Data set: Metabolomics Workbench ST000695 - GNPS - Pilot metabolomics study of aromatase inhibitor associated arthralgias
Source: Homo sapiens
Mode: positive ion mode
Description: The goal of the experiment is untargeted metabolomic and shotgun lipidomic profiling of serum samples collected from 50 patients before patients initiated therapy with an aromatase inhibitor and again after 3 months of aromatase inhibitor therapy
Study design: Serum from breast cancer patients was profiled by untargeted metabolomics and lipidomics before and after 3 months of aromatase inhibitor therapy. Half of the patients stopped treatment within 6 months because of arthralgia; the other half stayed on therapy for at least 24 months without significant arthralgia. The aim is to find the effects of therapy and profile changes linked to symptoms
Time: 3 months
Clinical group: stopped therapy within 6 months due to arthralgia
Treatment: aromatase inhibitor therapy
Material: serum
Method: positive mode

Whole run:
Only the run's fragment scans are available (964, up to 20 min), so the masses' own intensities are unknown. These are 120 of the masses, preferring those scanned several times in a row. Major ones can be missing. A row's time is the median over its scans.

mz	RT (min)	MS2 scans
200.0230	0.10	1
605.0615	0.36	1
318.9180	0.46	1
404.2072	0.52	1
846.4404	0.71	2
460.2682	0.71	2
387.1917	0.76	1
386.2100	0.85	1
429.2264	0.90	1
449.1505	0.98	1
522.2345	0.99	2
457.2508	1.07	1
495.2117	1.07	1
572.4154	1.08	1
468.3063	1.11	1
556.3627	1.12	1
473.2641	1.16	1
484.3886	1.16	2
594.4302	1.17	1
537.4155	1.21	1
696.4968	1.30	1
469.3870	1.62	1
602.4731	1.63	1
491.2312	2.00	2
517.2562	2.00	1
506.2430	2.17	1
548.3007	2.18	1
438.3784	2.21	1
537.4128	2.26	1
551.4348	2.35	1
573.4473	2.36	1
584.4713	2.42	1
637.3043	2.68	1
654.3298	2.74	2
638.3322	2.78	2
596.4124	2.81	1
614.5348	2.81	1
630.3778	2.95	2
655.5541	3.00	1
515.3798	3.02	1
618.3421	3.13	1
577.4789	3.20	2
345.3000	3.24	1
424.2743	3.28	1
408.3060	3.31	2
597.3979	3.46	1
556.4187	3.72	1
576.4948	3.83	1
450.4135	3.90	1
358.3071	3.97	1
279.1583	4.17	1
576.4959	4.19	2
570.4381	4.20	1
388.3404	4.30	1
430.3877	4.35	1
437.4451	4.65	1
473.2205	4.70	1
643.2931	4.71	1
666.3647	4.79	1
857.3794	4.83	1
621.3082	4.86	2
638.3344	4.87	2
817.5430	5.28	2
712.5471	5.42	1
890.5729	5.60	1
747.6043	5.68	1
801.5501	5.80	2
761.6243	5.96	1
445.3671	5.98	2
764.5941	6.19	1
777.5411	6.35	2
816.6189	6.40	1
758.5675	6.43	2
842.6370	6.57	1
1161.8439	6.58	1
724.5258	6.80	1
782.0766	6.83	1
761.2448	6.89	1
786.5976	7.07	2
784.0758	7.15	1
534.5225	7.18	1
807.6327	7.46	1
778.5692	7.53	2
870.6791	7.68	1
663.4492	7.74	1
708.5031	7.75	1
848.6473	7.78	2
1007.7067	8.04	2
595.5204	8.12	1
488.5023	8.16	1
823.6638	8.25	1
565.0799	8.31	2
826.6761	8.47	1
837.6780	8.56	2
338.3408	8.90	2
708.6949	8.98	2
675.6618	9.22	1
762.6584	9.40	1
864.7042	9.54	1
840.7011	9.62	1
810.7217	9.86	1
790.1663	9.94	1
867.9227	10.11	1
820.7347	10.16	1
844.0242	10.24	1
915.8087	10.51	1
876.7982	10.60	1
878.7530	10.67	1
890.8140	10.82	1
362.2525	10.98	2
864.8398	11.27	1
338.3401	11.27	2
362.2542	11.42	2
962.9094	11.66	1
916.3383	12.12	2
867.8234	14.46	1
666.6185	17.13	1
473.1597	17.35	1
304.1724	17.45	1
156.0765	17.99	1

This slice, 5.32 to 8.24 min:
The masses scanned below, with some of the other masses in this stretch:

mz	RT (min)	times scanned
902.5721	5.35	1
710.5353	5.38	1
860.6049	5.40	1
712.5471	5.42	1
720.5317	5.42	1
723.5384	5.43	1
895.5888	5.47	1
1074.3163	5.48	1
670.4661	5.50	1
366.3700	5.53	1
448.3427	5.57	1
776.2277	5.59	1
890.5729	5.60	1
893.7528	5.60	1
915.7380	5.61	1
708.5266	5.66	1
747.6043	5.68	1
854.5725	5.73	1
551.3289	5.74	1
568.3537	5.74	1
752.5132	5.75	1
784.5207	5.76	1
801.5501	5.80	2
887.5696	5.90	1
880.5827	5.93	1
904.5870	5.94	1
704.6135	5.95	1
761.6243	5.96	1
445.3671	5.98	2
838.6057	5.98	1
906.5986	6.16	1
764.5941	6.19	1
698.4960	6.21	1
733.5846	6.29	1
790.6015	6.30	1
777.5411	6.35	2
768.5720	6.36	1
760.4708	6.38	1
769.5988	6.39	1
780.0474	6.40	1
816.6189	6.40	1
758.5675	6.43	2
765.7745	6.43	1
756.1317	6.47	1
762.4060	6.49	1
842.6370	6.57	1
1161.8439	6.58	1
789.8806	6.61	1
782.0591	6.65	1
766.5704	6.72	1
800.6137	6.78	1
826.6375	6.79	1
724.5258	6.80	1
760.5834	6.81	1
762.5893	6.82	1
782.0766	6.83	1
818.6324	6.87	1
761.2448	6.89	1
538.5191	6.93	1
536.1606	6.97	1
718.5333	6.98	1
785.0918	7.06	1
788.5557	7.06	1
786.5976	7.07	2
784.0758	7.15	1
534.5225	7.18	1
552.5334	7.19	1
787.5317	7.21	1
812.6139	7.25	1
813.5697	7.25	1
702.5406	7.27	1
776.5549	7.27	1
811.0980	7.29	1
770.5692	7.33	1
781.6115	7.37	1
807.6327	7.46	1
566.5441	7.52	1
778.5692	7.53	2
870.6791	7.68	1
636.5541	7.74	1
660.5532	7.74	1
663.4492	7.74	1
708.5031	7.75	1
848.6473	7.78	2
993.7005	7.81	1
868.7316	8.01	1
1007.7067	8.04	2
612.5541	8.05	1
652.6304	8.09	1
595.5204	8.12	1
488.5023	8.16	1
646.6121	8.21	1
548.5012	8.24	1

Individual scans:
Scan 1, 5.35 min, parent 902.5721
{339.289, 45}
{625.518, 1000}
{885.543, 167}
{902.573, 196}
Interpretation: Likely formula C47H81O13P ([M+NH4]+, ion C47H85NO13P+). Confidence 1.00. Class: Glycerophospholipids.
Fragment ions: 902.573 C47H85NO13P+ precursor; 339.289 C21H39O3+

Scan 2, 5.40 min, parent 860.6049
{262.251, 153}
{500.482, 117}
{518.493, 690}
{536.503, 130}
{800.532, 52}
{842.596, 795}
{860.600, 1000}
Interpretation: [M+H]+ of C46H85NO13. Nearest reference: Hex2Cer 18:2;O2/16:0; the fit is partial. Double-bond positions are not determined. (dihexosylceramide).
Fragment ions: 842.596 C46H84NO12+ (loss of H2O); 536.503 C34H66NO3+; 518.493 C34H64NO2+

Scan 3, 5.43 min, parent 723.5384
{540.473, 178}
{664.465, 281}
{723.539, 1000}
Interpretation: A weak lead: SM 34:2;O2, C39H77N2O6P, [M+Na]+. Confidence 0.55.
Fragment ions: 723.539 C39H77N2NaO6P+ precursor; 664.465 C36H68NNaO6P+ (loss of C3H9N)

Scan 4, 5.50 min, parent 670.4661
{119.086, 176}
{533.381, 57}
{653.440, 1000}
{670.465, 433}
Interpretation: Likely formula C40H60O7 ([M+NH4]+, ion C40H64NO7+). Confidence 0.79.
Fragment ions: 670.465 C40H64NO7+ precursor; 653.440 C40H61O7+ (loss of NH3); 119.086 C9H11+

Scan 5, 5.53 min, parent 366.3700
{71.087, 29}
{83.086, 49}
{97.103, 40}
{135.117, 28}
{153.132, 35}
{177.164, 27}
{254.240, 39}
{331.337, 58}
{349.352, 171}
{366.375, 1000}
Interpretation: Best ion formula, uncertain: C24H48NO+.

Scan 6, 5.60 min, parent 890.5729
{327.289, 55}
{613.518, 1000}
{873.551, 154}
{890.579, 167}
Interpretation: Likely formula C46H81O13P ([M+NH4]+, ion C46H85NO13P+). Confidence 0.99. Class: Glycerophospholipids.
Fragment ions: 890.579 C46H85NO13P+ precursor; 873.551 C46H82O13P+ (loss of NH3); 613.518 C40H69O4+; 327.289 C20H39O3+

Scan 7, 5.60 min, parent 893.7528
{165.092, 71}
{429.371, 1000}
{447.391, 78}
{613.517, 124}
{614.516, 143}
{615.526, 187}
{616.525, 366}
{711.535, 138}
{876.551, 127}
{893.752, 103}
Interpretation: Best ion formula, uncertain: C58H101O6+. Confidence 0.67.
Fragment ions: 893.752 C58H101O6+ precursor; 616.525 C43H68O2+•; 613.517 C40H69O4+; 429.371 C29H49O2+; 165.092 C10H13O2+

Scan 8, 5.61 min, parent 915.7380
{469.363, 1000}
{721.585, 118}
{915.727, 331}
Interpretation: Best ion formula, uncertain: C58H100NaO6+. Confidence 0.86.
Fragment ions: 469.363 C29H50NaO3+

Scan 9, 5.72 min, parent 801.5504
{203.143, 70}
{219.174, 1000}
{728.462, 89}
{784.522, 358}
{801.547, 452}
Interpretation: Tentatively Irganox 3114, CC(C)(C)c1cc(Cn2c(=O)n(Cc3cc(C(C)(C)C)c(O)c(C(C)(C)C)c3)c(=O)n(Cc3cc(C(C)(C)C)c(O)c(C(C)(C)C)c3)c2=O)cc(C(C)(C)C)c1O (C48H69N3O6, [M+NH4]+). Confidence 0.66. Class: Benzene and substituted derivatives.
Fragment ions: 801.547 C48H73N4O6+ precursor; 728.462 C44H62N3O6+ (loss of C4H11N); 219.174 C15H23O+; 203.143 C14H19O+
Chance of each structure for C48H69N3O6 [M+NH4]+: Irganox 3114, CC(C)(C)c1cc(Cn2c(=O)n(Cc3cc(C(C)(C)C)c(O)c(C(C)(C)C)c3)c(=O)n(Cc3cc(C(C)(C)C)c(O)c(C(C)(C)C)c3)c2=O)cc(C(C)(C)C)c1O (66%); something else (34%)

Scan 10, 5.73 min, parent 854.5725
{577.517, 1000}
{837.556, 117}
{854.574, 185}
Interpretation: phosphatidylinositol; PI 34:1; C43H81O13P; [M+NH4]+.
Fragment ions: 854.574 C43H85NO13P+ precursor; 837.556 C43H82O13P+ (loss of NH3); 577.517 C37H69O4+

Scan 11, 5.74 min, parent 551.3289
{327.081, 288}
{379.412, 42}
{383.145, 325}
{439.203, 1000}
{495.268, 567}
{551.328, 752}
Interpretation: Likely formula C34H47O4P ([M+H]+, ion C34H48O4P+). Confidence 0.83. Class: Organic phosphoric acids and derivatives. A better scan would help confirm this.
Fragment ions: 551.328 C34H48O4P+ precursor; 495.268 C30H40O4P+ (loss of C4H8); 439.203 C26H32O4P+ (loss of C8H16); 327.081 C18H16O4P+
Chance of each structure for C34H47O4P [M+H]+: bis(2,4-ditert-butylphenyl) phenyl phosphate, CC(C)(C)c1ccc(OP(=O)(Oc2ccccc2)Oc2ccc(C(C)(C)C)cc2C(C)(C)C)c(C(C)(C)C)c1 (44%); something else (56%)

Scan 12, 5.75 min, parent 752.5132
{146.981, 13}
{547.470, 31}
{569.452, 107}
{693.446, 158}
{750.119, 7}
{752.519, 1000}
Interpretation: Likely formula C40H76NO8P ([M+Na]+, ion C40H76NNaO8P+). Confidence 0.98.
Fragment ions: 752.519 C40H76NNaO8P+ precursor; 693.446 C37H67NaO8P+ (loss of C3H9N); 146.981 C2H5NaO4P+

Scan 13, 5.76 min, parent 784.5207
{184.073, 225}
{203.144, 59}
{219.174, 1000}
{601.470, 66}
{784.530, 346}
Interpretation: Elutes with scan 9, and the two masses fit one molecule, C48H69N3O6, as [M+NH4]+ there and [M+H]+ here. Tentatively Irganox 3114, CC(C)(C)c1cc(Cn2c(=O)n(Cc3cc(C(C)(C)C)c(O)c(C(C)(C)C)c3)c(=O)n(Cc3cc(C(C)(C)C)c(O)c(C(C)(C)C)c3)c2=O)cc(C(C)(C)C)c1O (C48H69N3O6, [M+H]+). Confidence 0.60. Class: Benzene and substituted derivatives.
Fragment ions: 784.530 C48H70N3O6+ precursor; 219.174 C15H23O+; 203.144 C14H19O+
Chance of each structure for C48H69N3O6 [M+H]+: Irganox 3114, CC(C)(C)c1cc(Cn2c(=O)n(Cc3cc(C(C)(C)C)c(O)c(C(C)(C)C)c3)c(=O)n(Cc3cc(C(C)(C)C)c(O)c(C(C)(C)C)c3)c2=O)cc(C(C)(C)C)c1O (60%); CC(C)(C)c1cc(Cn2c(=O)n(Cc3cc(C(C)(C)C)c(O)c(C(C)(C)C)c3)c(=O)n(Cc3ccc(C(C)(C)C)c(O)c3C(C)(C)C)c2=O)cc(C(C)(C)C)c1O (3%); something else (37%)

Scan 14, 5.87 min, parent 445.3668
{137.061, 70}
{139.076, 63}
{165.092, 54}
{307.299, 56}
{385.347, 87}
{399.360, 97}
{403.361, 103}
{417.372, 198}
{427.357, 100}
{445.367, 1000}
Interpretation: Ion formula C29H49O3+; adduct and structure open. Confidence 0.97.
Fragment ions: 445.367 C29H49O3+ precursor; 427.357 C29H47O2+ (loss of H2O); 417.372 C28H49O2+ (loss of CO); 403.361 C27H47O2+ (loss of C2H2O); 385.347 C27H45O+ (loss of C2H4O2); 307.299 C21H39O+ (loss of C8H10O2); 165.092 C10H13O2+; 139.076 C8H11O2+

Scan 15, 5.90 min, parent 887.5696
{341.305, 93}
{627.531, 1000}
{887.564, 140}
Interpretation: A weak lead: PI 38:4, C47H83O13P, [M+H]+. Confidence 0.64.
Fragment ions: 887.564 C47H84O13P+ precursor; 341.305 C21H41O3+

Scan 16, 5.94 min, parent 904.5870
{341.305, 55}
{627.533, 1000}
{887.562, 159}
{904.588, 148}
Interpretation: Likely formula C47H83O13P ([M+NH4]+, ion C47H87NO13P+). Confidence 0.99. Class: Glycerophospholipids.
Fragment ions: 904.588 C47H87NO13P+ precursor; 887.562 C47H84O13P+ (loss of NH3); 627.533 C41H71O4+; 341.305 C21H41O3+

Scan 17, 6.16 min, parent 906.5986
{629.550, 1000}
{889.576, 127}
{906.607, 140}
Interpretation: A weak lead: PI 38:3, C47H85O13P, [M+NH4]+. Confidence 0.50.
Fragment ions: 906.607 C47H89NO13P+ precursor; 889.576 C47H86O13P+ (loss of NH3); 629.550 C41H73O4+

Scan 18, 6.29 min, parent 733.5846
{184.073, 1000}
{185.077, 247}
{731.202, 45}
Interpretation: Formula candidates: C40H82N2O7P+, score 0.19.

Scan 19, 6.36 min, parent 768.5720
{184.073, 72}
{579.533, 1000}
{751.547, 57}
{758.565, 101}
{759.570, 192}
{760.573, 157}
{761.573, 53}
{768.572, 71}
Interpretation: PG 34:0, C40H79O10P, [M+NH4]+; phosphatidylglycerol (or its isomer BMP) by its class-specific fragments.
Fragment ions: 768.572 C40H83NO10P+ precursor; 751.547 C40H80O10P+ (loss of NH3); 579.533 C37H71O4+

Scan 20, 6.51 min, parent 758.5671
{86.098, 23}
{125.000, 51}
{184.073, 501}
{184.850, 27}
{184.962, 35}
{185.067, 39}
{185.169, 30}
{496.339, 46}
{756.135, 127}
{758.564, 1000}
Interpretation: Fragments are those of a phosphatidylcholine. Mass fits PC 34:2, C42H80NO8P, as [M+H]+.
Fragment ions: 758.564 C42H81NO8P+ precursor; 496.339 C24H51NO7P+; 184.073 C5H15NO4P+; 125.000 C2H6O4P+

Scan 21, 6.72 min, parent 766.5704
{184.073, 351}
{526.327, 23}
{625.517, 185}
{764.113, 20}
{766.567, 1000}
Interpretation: Level 3: PC O-36:5 | C44H80NO7P | [M+H]+.
Fragment ions: 766.567 C44H81NO7P+ precursor; 526.327 C28H49NO6P+; 184.073 C5H15NO4P+

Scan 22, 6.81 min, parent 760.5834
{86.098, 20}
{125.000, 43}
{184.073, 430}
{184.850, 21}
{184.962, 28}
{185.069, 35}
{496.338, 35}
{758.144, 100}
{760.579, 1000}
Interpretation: PC 34:1, C42H82NO8P, [M+H]+; phosphatidylcholine by its class-specific fragments. Only the total of carbons and double bonds is known.
Fragment ions: 760.579 C42H83NO8P+ precursor; 496.338 C24H51NO7P+; 184.073 C5H15NO4P+; 125.000 C2H6O4P+

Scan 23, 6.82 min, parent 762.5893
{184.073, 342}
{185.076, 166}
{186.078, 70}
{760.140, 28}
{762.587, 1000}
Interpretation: Likely the lipid PC 34:1 (C42H82NO8P, [M+H]+). What was isolated is the M+2 isotope of that ion. Confidence 0.75.

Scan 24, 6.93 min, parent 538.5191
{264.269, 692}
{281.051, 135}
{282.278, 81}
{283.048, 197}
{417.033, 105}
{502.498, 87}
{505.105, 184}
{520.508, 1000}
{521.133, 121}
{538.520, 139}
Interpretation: Level 3: Cer 18:1;O2/16:0 | C34H67NO3 | [M+H]+.
Fragment ions: 538.520 C34H68NO3+ precursor; 520.508 C34H66NO2+ (loss of H2O); 502.498 C34H64NO+ (loss of 2 H2O); 282.278 C18H36NO+; 264.269 C18H34N+

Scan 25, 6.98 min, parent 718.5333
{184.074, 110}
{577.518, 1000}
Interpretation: Ion formula C39H77NO8P+; adduct and structure open. Confidence 0.97. Class: Glycerophospholipids.
Fragment ions: 577.518 C37H69O4+ (loss of C2H8NO4P); 184.074 C5H15NO4P+

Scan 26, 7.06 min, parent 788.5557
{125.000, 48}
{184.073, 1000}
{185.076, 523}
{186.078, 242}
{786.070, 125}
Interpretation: ether phosphatidylcholine; PC O-38:8; C46H78NO7P; [M+H]+.
Fragment ions: 184.073 C5H15NO4P+; 125.000 C2H6O4P+

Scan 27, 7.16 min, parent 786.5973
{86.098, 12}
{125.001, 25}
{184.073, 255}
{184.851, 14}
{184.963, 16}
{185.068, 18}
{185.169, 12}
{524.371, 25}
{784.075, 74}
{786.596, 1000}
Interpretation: [M+H]+ of PC 36:2, C44H84NO8P (rule-based lipid annotation).
Fragment ions: 786.596 C44H85NO8P+ precursor; 524.371 C26H55NO7P+; 184.073 C5H15NO4P+; 125.001 C2H6O4P+

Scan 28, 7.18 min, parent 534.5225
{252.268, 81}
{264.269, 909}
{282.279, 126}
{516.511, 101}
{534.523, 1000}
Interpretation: Ion formula C35H68NO2+; adduct and structure open. Confidence 1.00.
Fragment ions: 534.523 C35H68NO2+ precursor; 282.279 C18H36NO+; 264.269 C18H34N+; 252.268 C17H34N+

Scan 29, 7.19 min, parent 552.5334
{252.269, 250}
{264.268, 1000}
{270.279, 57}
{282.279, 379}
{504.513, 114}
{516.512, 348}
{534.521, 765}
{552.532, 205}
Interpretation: ceramide; Cer 18:1;O2/17:0; C35H69NO3; [M+H]+.
Fragment ions: 552.532 C35H70NO3+ precursor; 516.512 C35H66NO+ (loss of 2 H2O); 504.513 C34H66NO+ (loss of CH4O2); 282.279 C18H36NO+; 270.279 C17H36NO+; 264.268 C18H34N+; 252.269 C17H34N+

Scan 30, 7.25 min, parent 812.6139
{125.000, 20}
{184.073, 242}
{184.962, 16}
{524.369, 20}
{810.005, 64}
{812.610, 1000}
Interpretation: Fragments are those of a phosphatidylcholine. Mass fits PC 38:3, C46H86NO8P, as [M+H]+.
Fragment ions: 812.610 C46H87NO8P+ precursor; 184.073 C5H15NO4P+; 125.000 C2H6O4P+

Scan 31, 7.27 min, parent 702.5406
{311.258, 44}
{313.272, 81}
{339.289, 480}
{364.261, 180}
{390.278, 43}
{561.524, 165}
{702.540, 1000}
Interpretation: Likely formula C39H76NO7P ([M+H]+, ion C39H77NO7P+). Confidence 1.00. Class: Glycerophospholipids.
Fragment ions: 702.540 C39H77NO7P+ precursor; 561.524 C37H69O3+ (loss of C2H8NO4P); 390.278 C20H41NO4P+; 364.261 C18H39NO4P+; 339.289 C21H39O3+; 313.272 C19H37O3+; 311.258 C19H35O3+

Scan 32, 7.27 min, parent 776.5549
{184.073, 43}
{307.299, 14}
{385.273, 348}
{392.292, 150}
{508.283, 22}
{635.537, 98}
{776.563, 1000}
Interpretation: Ion formula C45H79NO7P+; adduct and structure open. Confidence 1.00. Class: Glycerophospholipids.
Fragment ions: 776.563 C45H79NO7P+ precursor; 508.283 C27H43NO6P+; 392.292 C20H43NO4P+; 307.299 C21H39O+; 184.073 C5H15NO4P+

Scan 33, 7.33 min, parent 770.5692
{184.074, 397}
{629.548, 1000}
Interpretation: Ion formula C43H81NO8P+; adduct and structure open. Confidence 0.97. Class: Glycerophospholipids.
Fragment ions: 629.548 C41H73O4+ (loss of C2H8NO4P); 184.074 C5H15NO4P+

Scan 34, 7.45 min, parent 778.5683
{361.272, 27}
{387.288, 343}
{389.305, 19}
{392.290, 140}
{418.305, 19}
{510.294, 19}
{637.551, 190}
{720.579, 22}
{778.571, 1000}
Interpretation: Ion formula C45H81NO7P+; adduct and structure open. Confidence 1.00. Class: Glycerophospholipids.
Fragment ions: 778.571 C45H81NO7P+ precursor; 392.290 C24H40O4+•; 389.305 C25H41O3+; 387.288 C25H39O3+; 361.272 C23H37O3+

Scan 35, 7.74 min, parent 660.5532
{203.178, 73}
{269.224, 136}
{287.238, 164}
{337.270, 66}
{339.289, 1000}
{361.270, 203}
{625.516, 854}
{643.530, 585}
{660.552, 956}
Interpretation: Ion formula C39H75NNaO5+; adduct and structure open. Another ion of the same compound would help confirm this. Confidence 0.96.
Fragment ions: 660.552 C39H75NNaO5+ precursor; 643.530 C39H72NaO5+ (loss of NH3); 361.270 C21H38NaO3+; 337.270 C19H38NaO3+; 287.238 C20H31O+

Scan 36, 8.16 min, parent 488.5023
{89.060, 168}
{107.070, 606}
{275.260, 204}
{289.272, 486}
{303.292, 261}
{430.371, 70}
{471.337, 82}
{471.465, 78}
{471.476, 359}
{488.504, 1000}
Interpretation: Likely formula C30H62O3 ([M+NH4]+, ion C30H66NO3+). Confidence 0.91.
Fragment ions: 488.504 C30H66NO3+ precursor; 471.476 C30H63O3+ (loss of NH3); 303.292 C18H39O3+ (loss of C12H27N); 275.260 C16H35O3+; 107.070 C4H11O3+
Chance of each structure for C30H62O3 [M+NH4]+: 1-[2-(2-tridecoxyethoxy)ethoxy]tridecane, CCCCCCCCCCCCCOCCOCCOCCCCCCCCCCCCC (22%); 1-[2-(2-dodecoxyethoxy)ethoxy]tetradecane, CCCCCCCCCCCCCCOCCOCCOCCCCCCCCCCCC (9%); CCCCCCCCCCCCCCCCCCCCCCCCCCOCCOCCO (in silico) (4%); something else (65%)

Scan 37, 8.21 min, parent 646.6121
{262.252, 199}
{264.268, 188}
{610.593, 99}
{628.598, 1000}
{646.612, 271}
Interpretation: Ion formula C42H80NO3+; adduct and structure open.

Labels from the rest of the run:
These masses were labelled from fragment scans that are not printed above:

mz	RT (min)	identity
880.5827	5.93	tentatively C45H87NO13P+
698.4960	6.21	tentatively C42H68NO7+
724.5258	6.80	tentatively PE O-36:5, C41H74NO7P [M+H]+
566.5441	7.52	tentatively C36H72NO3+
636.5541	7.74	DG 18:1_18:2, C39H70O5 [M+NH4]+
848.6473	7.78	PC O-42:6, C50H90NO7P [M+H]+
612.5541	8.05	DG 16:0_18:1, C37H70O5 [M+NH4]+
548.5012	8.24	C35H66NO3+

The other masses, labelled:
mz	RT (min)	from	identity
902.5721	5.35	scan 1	probably C47H81O13P [M+NH4]+
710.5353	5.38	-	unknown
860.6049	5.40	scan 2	tentatively Hex2Cer 18:2;O2/16:0 or an isomer, C46H85NO13 [M+H]+
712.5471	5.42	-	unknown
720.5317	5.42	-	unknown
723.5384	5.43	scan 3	tentatively SM 34:2;O2, C39H77N2O6P [M+Na]+
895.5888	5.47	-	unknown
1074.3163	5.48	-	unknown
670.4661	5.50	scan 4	probably C40H60O7 [M+NH4]+
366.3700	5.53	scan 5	tentatively C24H48NO+
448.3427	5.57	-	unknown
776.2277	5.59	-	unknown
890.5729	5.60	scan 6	probably C46H81O13P [M+NH4]+
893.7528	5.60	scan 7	tentatively C58H101O6+
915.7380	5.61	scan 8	tentatively C58H100NaO6+
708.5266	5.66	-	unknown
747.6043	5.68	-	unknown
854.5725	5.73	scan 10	PI 34:1, C43H81O13P [M+NH4]+
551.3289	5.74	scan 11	probably C34H47O4P [M+H]+
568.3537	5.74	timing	probably [M+NH4]+ of the molecule that gives 551.3289 (C34H47O4P)
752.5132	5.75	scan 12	probably C40H76NO8P [M+Na]+
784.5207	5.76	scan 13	tentatively Irganox 3114, C48H69N3O6 [M+H]+, usually a lab contaminant
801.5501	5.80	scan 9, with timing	probably [M+NH4]+ of the molecule that gives 784.5207 (tentatively Irganox 3114), usually a lab contaminant
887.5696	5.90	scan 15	tentatively PI 38:4, C47H83O13P [M+H]+
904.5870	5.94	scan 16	probably C47H83O13P [M+NH4]+
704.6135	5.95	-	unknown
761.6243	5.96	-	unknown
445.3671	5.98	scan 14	C29H49O3+
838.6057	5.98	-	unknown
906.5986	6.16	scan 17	tentatively PI 38:3, C47H85O13P [M+NH4]+
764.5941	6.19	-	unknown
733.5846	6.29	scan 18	unknown
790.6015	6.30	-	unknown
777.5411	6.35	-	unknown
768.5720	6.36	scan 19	PG 34:0 or its isomer BMP, C40H79O10P [M+NH4]+
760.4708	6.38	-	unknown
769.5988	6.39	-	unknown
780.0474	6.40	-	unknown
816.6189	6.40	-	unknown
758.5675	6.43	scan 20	PC 34:2, C42H80NO8P [M+H]+
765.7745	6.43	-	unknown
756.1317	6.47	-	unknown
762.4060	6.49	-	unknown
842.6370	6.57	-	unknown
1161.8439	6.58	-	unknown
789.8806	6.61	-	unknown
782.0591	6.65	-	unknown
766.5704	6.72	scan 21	PC O-36:5, C44H80NO7P [M+H]+
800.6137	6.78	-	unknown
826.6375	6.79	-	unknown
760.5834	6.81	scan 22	PC 34:1, C42H82NO8P [M+H]+
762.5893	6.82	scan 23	perhaps an isotope peak of C42H83NO8P+
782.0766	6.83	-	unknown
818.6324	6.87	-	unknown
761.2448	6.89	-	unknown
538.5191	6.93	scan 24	Cer 18:1;O2/16:0, C34H67NO3 [M+H]+
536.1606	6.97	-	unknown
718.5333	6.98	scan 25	C39H77NO8P+
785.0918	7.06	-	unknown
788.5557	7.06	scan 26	PC O-38:8, C46H78NO7P [M+H]+
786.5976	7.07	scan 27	PC 36:2, C44H84NO8P [M+H]+
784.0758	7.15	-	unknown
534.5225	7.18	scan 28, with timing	probably [M+H-H2O]+ of the molecule that gives 552.5334 (Cer 18:1;O2/17:0)
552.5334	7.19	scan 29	Cer 18:1;O2/17:0, C35H69NO3 [M+H]+
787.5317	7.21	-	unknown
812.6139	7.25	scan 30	PC 38:3, C46H86NO8P [M+H]+
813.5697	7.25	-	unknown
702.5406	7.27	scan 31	probably C39H76NO7P [M+H]+
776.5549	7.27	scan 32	C45H79NO7P+
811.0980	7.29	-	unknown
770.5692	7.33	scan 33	C43H81NO8P+
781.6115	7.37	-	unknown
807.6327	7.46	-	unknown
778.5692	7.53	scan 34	C45H81NO7P+
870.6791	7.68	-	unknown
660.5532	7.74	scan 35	probably C39H75NNaO5+
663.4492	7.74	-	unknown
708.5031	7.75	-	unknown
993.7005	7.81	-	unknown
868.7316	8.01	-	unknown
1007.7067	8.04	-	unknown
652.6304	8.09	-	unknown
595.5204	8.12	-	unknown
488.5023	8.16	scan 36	probably C30H62O3 [M+NH4]+
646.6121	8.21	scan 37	probably C42H80NO3+

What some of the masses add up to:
- At 5.74 min, 2 masses probably come from one molecule, C34H47O4P: 551.3289 [M+H]+ and 568.3537 [M+NH4]+.
- At 5.76 min, 2 masses probably come from one molecule, tentatively Irganox 3114 (C48H69N3O6), usually a lab contaminant: 784.5207 [M+H]+ and 801.5501 [M+NH4]+.
- At 7.19 min, 2 masses probably come from one molecule, Cer 18:1;O2/17:0 (C35H69NO3): 552.5334 [M+H]+ and 534.5225 [M+H-H2O]+.